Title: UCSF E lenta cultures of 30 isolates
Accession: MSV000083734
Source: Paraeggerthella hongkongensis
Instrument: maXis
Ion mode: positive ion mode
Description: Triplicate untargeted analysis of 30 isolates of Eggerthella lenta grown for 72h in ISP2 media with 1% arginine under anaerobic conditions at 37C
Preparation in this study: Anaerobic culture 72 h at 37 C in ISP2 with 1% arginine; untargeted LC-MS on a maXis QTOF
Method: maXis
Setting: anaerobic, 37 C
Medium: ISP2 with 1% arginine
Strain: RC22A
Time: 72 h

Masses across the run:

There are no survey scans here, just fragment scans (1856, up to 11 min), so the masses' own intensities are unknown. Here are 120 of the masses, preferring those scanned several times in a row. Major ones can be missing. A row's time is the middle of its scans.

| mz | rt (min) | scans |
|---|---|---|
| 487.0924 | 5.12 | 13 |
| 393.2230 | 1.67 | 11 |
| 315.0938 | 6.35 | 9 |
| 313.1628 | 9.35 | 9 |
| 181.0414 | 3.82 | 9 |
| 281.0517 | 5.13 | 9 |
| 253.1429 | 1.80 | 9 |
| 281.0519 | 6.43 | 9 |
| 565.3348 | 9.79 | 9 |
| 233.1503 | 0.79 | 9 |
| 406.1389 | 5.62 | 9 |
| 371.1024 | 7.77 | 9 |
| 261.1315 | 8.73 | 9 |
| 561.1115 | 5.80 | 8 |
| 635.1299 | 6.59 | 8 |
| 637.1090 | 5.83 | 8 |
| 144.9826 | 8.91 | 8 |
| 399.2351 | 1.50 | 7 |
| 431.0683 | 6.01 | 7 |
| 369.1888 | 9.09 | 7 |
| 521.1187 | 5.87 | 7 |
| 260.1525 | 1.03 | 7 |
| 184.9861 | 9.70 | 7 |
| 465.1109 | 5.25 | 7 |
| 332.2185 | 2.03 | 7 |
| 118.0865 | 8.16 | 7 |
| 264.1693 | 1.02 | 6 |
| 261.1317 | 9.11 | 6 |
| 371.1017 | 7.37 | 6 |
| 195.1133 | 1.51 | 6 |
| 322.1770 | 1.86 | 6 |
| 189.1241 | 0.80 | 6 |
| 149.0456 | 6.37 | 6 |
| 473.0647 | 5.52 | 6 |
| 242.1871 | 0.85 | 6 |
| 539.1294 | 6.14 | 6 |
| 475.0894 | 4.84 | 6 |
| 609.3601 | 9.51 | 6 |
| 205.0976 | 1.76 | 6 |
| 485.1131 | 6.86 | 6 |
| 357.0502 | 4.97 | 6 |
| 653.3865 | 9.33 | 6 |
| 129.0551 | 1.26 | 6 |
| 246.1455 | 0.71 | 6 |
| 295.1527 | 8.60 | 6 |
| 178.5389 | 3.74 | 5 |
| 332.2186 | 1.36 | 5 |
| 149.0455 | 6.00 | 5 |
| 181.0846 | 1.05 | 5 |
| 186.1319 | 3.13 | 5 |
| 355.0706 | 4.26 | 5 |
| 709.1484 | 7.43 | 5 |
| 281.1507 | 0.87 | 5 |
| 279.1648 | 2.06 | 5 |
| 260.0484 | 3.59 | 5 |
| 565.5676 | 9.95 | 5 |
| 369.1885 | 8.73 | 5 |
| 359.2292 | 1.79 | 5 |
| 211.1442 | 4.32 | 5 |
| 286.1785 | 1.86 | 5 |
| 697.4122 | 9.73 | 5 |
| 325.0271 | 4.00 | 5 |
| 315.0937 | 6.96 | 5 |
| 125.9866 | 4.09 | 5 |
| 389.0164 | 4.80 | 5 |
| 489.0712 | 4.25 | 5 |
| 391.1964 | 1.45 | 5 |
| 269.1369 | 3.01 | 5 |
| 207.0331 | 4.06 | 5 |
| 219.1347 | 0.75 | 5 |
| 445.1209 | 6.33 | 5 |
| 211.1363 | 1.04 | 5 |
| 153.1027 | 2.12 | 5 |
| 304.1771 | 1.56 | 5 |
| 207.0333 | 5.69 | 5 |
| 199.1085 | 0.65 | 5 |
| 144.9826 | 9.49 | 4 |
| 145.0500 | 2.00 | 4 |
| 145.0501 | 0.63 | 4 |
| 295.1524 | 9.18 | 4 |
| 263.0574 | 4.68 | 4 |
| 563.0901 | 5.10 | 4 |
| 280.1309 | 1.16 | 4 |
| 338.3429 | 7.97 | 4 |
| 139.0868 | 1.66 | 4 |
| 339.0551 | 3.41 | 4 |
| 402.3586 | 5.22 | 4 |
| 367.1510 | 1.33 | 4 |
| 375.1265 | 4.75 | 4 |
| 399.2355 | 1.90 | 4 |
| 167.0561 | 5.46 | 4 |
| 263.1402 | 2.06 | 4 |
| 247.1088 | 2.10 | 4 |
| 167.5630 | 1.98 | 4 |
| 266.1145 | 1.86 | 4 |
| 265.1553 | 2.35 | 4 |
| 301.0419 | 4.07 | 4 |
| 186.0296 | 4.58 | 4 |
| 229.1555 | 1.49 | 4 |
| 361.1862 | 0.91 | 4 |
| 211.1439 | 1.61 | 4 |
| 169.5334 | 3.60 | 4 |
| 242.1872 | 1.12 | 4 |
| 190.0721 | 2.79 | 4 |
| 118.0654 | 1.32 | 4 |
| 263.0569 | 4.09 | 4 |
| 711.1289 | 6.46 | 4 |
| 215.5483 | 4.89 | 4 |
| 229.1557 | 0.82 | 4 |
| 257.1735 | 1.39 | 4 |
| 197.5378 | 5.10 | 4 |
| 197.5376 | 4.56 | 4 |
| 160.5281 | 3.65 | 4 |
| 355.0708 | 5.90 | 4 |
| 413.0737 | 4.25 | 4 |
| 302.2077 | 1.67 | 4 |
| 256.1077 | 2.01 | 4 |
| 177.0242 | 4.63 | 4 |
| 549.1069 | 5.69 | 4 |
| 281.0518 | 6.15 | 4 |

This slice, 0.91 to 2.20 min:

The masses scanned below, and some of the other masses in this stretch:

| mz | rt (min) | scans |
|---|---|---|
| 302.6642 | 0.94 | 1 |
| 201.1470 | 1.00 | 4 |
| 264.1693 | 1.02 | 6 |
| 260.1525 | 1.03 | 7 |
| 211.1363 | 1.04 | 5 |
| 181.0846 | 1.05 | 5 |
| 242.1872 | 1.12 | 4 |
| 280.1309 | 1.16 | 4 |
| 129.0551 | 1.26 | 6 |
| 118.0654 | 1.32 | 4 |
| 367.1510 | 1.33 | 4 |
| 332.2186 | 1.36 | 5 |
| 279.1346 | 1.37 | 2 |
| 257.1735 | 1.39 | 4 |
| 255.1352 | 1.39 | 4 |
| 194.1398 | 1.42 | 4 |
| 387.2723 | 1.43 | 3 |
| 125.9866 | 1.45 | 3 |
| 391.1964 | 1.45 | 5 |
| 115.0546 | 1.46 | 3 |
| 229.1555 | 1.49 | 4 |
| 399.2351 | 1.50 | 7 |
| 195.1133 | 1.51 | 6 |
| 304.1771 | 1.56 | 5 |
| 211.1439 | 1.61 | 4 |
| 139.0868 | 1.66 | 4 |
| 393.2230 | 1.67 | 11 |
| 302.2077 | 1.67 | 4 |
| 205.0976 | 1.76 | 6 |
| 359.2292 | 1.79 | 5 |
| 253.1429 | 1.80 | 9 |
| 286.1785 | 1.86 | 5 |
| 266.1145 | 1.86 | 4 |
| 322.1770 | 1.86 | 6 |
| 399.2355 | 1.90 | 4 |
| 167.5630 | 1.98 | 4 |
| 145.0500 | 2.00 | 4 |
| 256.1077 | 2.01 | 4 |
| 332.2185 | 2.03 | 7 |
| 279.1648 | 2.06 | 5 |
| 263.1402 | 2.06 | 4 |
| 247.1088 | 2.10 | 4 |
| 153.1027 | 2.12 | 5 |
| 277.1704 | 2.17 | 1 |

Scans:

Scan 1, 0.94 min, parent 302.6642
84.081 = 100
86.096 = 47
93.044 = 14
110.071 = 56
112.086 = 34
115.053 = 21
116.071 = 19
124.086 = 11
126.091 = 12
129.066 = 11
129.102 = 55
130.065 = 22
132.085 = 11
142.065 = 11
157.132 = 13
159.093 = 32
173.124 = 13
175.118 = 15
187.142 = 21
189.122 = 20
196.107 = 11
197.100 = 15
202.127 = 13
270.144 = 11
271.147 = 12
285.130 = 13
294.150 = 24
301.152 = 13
Low-mass fragments fit 86.096 C5H12N+, 84.081 C5H10N+. Commonly read as 86.096 (leucine or isoleucine immonium), 84.081 (lysine or pipecolate immonium), though other structures fit.

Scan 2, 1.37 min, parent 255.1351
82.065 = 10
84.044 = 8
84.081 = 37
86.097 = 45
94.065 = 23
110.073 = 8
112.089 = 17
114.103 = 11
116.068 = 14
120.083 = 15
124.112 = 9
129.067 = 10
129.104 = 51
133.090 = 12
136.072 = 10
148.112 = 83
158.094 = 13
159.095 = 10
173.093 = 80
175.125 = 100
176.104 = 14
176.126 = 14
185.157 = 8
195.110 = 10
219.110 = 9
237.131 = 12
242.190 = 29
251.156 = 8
Ion formula probably C12H19N2O4+. (p = 0.77).
Peak formulas, by exact mass: m/z 175.125 C11H15N2+ (CH4O4 lost); m/z 173.093 C7H13N2O3+ (C5H6O lost); m/z 148.112 C10H14N+; m/z 133.090 C9H11N+•; m/z 129.104 C6H13N2O+; m/z 129.067 C5H9N2O2+; m/z 124.112 C8H14N+; m/z 94.065 C6H8N+; m/z 86.097 C5H12N+; m/z 84.081 C5H10N+; m/z 84.044 C4H6NO+; m/z 82.065 C5H8N+

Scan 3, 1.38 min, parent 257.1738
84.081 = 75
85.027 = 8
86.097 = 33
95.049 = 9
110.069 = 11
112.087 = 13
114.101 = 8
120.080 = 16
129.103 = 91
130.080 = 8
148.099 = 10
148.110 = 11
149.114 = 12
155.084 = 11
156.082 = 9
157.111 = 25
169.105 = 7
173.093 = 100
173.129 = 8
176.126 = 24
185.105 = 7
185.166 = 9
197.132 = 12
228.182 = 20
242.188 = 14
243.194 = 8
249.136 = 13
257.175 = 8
Low-mass fragments fit 112.087 C5H10N3+, 86.097 C5H12N+, 84.081 C5H10N+. Commonly read as 86.097 (leucine or isoleucine immonium), 84.081 (lysine or pipecolate immonium), though other structures fit.

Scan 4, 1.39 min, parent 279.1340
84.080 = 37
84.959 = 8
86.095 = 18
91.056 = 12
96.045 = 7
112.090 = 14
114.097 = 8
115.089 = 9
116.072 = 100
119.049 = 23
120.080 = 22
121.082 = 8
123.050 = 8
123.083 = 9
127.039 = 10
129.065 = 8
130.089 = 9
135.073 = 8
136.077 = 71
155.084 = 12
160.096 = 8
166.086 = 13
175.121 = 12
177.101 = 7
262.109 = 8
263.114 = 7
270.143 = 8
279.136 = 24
The ion is C14H19N2O4+.

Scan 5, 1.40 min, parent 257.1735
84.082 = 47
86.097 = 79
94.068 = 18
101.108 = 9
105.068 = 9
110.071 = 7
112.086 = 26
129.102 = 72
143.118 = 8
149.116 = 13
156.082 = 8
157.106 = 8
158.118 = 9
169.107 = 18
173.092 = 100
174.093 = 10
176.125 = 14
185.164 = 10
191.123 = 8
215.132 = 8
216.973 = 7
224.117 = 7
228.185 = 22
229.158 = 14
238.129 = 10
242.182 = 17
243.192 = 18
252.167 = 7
Low-mass fragments fit 101.108 C5H13N2+, 86.097 C5H12N+, 84.082 C5H10N+. Commonly read as 86.097 (leucine or isoleucine immonium), 84.082 (lysine or pipecolate immonium), though other structures fit.

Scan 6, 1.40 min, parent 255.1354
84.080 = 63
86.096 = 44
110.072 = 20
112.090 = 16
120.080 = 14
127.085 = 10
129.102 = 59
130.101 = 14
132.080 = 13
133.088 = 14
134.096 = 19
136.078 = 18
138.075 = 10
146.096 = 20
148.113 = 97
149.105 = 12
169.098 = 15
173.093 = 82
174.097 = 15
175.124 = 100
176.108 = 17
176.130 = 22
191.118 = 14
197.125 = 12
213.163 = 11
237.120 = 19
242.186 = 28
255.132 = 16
Ion formula probably C12H19N2O4+. (p = 0.77).
Peak formulas, by exact mass: m/z 191.118 C11H15N2O+ (CH2O2 + H2O lost); m/z 176.108 C11H14NO+ (CH5NO3 lost); m/z 175.124 C11H15N2+ (CH4O4 lost); m/z 173.093 C7H13N2O3+ (C5H6O lost); m/z 169.098 C8H13N2O2+ (C4H6O2 lost); m/z 148.113 C10H14N+; m/z 134.096 C9H12N+; m/z 129.102 C6H13N2O+; m/z 86.096 C5H12N+; m/z 84.080 C5H10N+

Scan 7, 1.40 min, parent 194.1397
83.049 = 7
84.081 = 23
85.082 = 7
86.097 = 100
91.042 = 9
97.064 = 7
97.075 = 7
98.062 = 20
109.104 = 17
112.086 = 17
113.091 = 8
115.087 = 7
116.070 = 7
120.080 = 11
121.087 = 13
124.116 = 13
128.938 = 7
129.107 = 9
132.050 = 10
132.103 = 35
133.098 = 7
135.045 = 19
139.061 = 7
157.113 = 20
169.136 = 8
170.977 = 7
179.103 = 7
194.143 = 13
Ion formula probably C9H16N5+. This scan alone may not settle the call.

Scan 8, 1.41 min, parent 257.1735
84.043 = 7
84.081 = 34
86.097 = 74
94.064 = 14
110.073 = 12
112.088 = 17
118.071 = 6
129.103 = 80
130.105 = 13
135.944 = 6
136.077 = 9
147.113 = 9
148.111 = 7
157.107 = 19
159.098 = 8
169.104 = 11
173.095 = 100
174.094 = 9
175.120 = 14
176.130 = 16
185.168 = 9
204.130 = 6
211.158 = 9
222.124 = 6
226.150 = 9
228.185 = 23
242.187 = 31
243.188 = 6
Low-mass fragments fit 86.097 C5H12N+, 84.081 C5H10N+. Commonly read as 86.097 (leucine or isoleucine immonium), 84.081 (lysine or pipecolate immonium), though other structures fit.

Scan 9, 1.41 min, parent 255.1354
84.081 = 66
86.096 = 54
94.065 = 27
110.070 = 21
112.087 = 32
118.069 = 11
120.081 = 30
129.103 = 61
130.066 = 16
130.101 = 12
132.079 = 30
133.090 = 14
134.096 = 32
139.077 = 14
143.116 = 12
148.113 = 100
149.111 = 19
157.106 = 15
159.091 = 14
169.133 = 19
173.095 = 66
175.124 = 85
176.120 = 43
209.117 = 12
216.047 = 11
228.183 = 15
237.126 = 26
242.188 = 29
Ion formula probably C12H19N2O4+. (p = 0.77).
Peak formulas, by exact mass: m/z 175.124 C11H15N2+ (CH4O4 lost); m/z 148.113 C10H14N+; m/z 139.077 C8H11O2+; m/z 134.096 C9H12N+; m/z 130.066 C9H8N+; m/z 129.103 C6H13N2O+; m/z 120.081 C8H10N+; m/z 94.065 C6H8N+; m/z 86.096 C5H12N+; m/z 84.081 C5H10N+

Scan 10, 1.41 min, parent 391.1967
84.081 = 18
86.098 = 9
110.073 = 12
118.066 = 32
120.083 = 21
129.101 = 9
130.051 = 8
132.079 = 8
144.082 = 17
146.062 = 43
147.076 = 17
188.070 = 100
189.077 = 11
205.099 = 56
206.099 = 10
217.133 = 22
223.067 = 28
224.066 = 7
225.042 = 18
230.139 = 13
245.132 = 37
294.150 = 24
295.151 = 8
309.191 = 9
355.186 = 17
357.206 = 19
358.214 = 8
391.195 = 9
Low-mass fragments fit 147.076 C5H11N2O3+, 118.066 C8H8N+, 84.081 C5H10N+. Commonly read as 84.081 (lysine or pipecolate immonium), though other structures fit.

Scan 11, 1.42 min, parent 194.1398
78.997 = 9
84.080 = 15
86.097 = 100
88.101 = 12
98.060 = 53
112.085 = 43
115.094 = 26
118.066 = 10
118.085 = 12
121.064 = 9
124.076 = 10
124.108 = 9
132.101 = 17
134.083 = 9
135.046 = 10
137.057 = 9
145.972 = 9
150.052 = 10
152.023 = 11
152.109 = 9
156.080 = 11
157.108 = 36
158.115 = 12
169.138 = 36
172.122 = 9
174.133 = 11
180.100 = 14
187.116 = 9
Ion formula probably C8H20NO4+. This scan alone may not settle the call.

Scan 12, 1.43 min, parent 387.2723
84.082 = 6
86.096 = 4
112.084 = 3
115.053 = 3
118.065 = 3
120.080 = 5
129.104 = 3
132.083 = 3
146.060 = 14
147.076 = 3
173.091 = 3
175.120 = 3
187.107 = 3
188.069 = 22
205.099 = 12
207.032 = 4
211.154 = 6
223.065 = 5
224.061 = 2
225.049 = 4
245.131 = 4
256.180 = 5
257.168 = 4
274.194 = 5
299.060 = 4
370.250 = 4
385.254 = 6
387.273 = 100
Low-mass fragments fit 147.076 C5H11N2O3+, 118.065 C8H8N+, 84.082 C5H10N+. Commonly read as 84.082 (lysine or pipecolate immonium), though other structures fit.

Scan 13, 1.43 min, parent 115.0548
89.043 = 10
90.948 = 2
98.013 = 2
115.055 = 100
Ion formula probably C9H7+. This scan alone may not settle the call.

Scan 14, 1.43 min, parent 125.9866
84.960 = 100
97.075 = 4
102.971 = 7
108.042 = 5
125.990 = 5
Probably not a sample metabolite as such: calcium adduct ion, CaC3H4NO2+. (p = 0.65)

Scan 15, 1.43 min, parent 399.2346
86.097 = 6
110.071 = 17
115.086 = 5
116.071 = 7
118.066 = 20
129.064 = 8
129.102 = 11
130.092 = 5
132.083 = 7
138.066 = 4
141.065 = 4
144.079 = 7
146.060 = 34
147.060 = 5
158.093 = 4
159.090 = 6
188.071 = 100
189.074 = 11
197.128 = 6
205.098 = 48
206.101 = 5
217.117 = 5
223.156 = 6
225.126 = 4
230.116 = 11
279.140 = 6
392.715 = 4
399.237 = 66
[M+H]+ of C17H30N6O5; a weak lead is Pyroglutamylisoleucylarginine, CCC(C)C(NC(=O)C1CCC(=O)N1)C(=O)NC(CCCN=C(N)N)C(=O)O or something close to it. (p = 0.64).
Peak formulas, by exact mass: m/z 399.237 C17H31N6O5+ (precursor); m/z 205.098 C11H13N2O2+; m/z 197.128 C10H17N2O2+; m/z 188.071 C11H10NO2+; m/z 158.093 C6H12N3O2+; m/z 146.060 C9H8NO+; m/z 129.102 C6H13N2O+; m/z 118.066 C8H8N+; m/z 116.071 C5H10NO2+; m/z 110.071 C5H8N3+; m/z 86.097 C5H12N+

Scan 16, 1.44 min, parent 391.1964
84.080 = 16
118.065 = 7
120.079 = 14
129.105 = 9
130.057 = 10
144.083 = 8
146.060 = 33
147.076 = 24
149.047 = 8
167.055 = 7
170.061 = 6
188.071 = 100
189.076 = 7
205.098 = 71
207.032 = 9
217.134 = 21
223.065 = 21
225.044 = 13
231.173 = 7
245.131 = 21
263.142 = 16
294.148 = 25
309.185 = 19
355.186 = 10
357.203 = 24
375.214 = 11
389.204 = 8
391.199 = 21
Low-mass fragments fit 118.065 C8H8N+, 84.080 C5H10N+. Commonly read as 84.080 (lysine or pipecolate immonium), though other structures fit.

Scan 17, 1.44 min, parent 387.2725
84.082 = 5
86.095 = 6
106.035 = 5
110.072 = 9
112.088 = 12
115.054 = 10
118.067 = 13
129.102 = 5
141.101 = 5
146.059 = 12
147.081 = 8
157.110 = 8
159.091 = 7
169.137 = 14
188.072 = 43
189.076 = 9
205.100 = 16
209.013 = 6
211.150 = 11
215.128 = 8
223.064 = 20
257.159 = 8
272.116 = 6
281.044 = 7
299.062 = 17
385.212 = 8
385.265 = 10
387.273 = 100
The ion is C17H35N6O4+. This scan alone may not settle the call.

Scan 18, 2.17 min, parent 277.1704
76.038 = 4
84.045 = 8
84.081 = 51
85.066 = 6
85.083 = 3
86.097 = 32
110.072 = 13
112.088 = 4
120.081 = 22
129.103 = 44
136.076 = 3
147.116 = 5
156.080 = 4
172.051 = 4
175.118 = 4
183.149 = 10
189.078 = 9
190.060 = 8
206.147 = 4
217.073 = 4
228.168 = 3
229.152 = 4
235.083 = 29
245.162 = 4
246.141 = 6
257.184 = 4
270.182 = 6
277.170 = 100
Low-mass fragments fit 120.081 C8H10N+, 86.097 C5H12N+, 85.066 C5H9O+, 84.081 C5H10N+, 84.045 C4H6NO+. Commonly read as 120.081 (phenylalanine immonium), 86.097 (leucine or isoleucine immonium), 84.081 (lysine or pipecolate immonium), though other structures fit.

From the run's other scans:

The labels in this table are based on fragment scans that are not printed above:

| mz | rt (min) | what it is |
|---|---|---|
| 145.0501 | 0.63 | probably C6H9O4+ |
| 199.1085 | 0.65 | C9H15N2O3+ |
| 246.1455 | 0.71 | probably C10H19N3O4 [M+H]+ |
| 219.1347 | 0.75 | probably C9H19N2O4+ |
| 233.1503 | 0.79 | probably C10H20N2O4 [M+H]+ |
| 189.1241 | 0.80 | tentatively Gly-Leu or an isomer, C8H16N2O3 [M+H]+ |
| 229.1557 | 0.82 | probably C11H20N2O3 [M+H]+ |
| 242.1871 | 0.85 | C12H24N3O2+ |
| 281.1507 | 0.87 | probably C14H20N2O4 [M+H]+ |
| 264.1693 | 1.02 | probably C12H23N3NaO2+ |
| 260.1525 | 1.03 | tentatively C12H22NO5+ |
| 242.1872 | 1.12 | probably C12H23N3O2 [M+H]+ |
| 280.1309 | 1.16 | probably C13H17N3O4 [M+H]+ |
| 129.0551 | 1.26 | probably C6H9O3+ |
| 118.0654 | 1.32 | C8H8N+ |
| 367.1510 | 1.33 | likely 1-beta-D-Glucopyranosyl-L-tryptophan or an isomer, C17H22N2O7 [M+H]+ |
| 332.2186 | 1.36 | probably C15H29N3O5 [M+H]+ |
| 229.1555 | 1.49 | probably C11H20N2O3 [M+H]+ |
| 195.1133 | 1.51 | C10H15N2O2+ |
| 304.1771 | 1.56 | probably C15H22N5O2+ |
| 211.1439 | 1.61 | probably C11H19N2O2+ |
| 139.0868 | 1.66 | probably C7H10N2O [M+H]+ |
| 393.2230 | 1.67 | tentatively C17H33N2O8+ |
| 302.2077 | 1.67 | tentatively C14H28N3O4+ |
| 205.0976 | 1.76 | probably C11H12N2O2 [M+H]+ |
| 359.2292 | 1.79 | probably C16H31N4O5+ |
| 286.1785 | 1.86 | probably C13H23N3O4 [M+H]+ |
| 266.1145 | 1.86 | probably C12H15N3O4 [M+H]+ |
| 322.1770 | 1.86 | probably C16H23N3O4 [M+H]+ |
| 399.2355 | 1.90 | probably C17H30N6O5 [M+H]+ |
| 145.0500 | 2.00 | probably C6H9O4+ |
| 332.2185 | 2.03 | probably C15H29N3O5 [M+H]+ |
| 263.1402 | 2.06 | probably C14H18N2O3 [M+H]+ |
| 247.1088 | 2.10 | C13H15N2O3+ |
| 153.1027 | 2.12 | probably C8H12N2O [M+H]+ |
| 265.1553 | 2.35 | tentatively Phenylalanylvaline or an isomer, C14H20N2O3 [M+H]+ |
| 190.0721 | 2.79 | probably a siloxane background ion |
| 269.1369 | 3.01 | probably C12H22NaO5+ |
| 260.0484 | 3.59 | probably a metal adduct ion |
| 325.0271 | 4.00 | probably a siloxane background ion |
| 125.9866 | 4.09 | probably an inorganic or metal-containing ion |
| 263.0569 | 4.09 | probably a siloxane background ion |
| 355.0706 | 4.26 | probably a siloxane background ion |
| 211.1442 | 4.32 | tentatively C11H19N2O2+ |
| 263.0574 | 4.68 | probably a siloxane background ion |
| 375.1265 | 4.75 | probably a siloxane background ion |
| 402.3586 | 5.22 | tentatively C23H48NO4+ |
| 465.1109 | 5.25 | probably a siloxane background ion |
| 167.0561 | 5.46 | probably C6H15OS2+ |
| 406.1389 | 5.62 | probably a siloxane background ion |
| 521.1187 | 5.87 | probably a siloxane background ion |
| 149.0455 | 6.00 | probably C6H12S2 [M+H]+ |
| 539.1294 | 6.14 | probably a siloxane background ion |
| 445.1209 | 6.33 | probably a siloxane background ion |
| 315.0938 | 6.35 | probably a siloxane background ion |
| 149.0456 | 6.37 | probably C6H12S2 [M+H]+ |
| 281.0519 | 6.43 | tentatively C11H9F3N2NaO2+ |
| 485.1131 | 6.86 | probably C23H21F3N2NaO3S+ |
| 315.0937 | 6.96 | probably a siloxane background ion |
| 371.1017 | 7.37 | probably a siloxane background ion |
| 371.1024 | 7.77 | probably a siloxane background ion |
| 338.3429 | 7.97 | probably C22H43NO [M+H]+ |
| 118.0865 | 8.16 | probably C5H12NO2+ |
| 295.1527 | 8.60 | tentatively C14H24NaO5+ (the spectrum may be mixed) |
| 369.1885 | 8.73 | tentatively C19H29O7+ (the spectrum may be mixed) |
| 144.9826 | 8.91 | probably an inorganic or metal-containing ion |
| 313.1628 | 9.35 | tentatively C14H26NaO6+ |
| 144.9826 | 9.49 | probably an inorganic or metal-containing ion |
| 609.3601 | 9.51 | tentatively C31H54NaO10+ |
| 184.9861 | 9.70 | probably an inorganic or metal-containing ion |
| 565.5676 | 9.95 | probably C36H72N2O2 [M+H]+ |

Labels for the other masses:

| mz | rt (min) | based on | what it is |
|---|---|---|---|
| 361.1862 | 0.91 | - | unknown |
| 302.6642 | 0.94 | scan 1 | unknown |
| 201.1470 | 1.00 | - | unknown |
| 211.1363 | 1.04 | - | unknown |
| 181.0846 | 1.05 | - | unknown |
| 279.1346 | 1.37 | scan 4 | probably C14H19N2O4+ |
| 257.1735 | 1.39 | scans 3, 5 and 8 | unknown |
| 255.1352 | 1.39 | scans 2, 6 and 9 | tentatively C12H19N2O4+ |
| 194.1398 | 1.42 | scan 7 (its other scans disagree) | tentatively C9H16N5+ |
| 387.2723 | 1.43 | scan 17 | probably C17H35N6O4+ |
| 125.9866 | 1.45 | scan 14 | probably a calcium adduct ion |
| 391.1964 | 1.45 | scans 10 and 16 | unknown |
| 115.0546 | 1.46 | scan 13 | tentatively C9H7+ |
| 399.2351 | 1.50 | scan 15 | tentatively Pyroglutamylisoleucylarginine or an isomer, C17H30N6O5 [M+H]+ |
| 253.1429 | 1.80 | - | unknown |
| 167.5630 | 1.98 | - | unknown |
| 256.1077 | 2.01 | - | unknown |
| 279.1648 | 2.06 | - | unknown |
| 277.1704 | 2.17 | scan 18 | unknown |
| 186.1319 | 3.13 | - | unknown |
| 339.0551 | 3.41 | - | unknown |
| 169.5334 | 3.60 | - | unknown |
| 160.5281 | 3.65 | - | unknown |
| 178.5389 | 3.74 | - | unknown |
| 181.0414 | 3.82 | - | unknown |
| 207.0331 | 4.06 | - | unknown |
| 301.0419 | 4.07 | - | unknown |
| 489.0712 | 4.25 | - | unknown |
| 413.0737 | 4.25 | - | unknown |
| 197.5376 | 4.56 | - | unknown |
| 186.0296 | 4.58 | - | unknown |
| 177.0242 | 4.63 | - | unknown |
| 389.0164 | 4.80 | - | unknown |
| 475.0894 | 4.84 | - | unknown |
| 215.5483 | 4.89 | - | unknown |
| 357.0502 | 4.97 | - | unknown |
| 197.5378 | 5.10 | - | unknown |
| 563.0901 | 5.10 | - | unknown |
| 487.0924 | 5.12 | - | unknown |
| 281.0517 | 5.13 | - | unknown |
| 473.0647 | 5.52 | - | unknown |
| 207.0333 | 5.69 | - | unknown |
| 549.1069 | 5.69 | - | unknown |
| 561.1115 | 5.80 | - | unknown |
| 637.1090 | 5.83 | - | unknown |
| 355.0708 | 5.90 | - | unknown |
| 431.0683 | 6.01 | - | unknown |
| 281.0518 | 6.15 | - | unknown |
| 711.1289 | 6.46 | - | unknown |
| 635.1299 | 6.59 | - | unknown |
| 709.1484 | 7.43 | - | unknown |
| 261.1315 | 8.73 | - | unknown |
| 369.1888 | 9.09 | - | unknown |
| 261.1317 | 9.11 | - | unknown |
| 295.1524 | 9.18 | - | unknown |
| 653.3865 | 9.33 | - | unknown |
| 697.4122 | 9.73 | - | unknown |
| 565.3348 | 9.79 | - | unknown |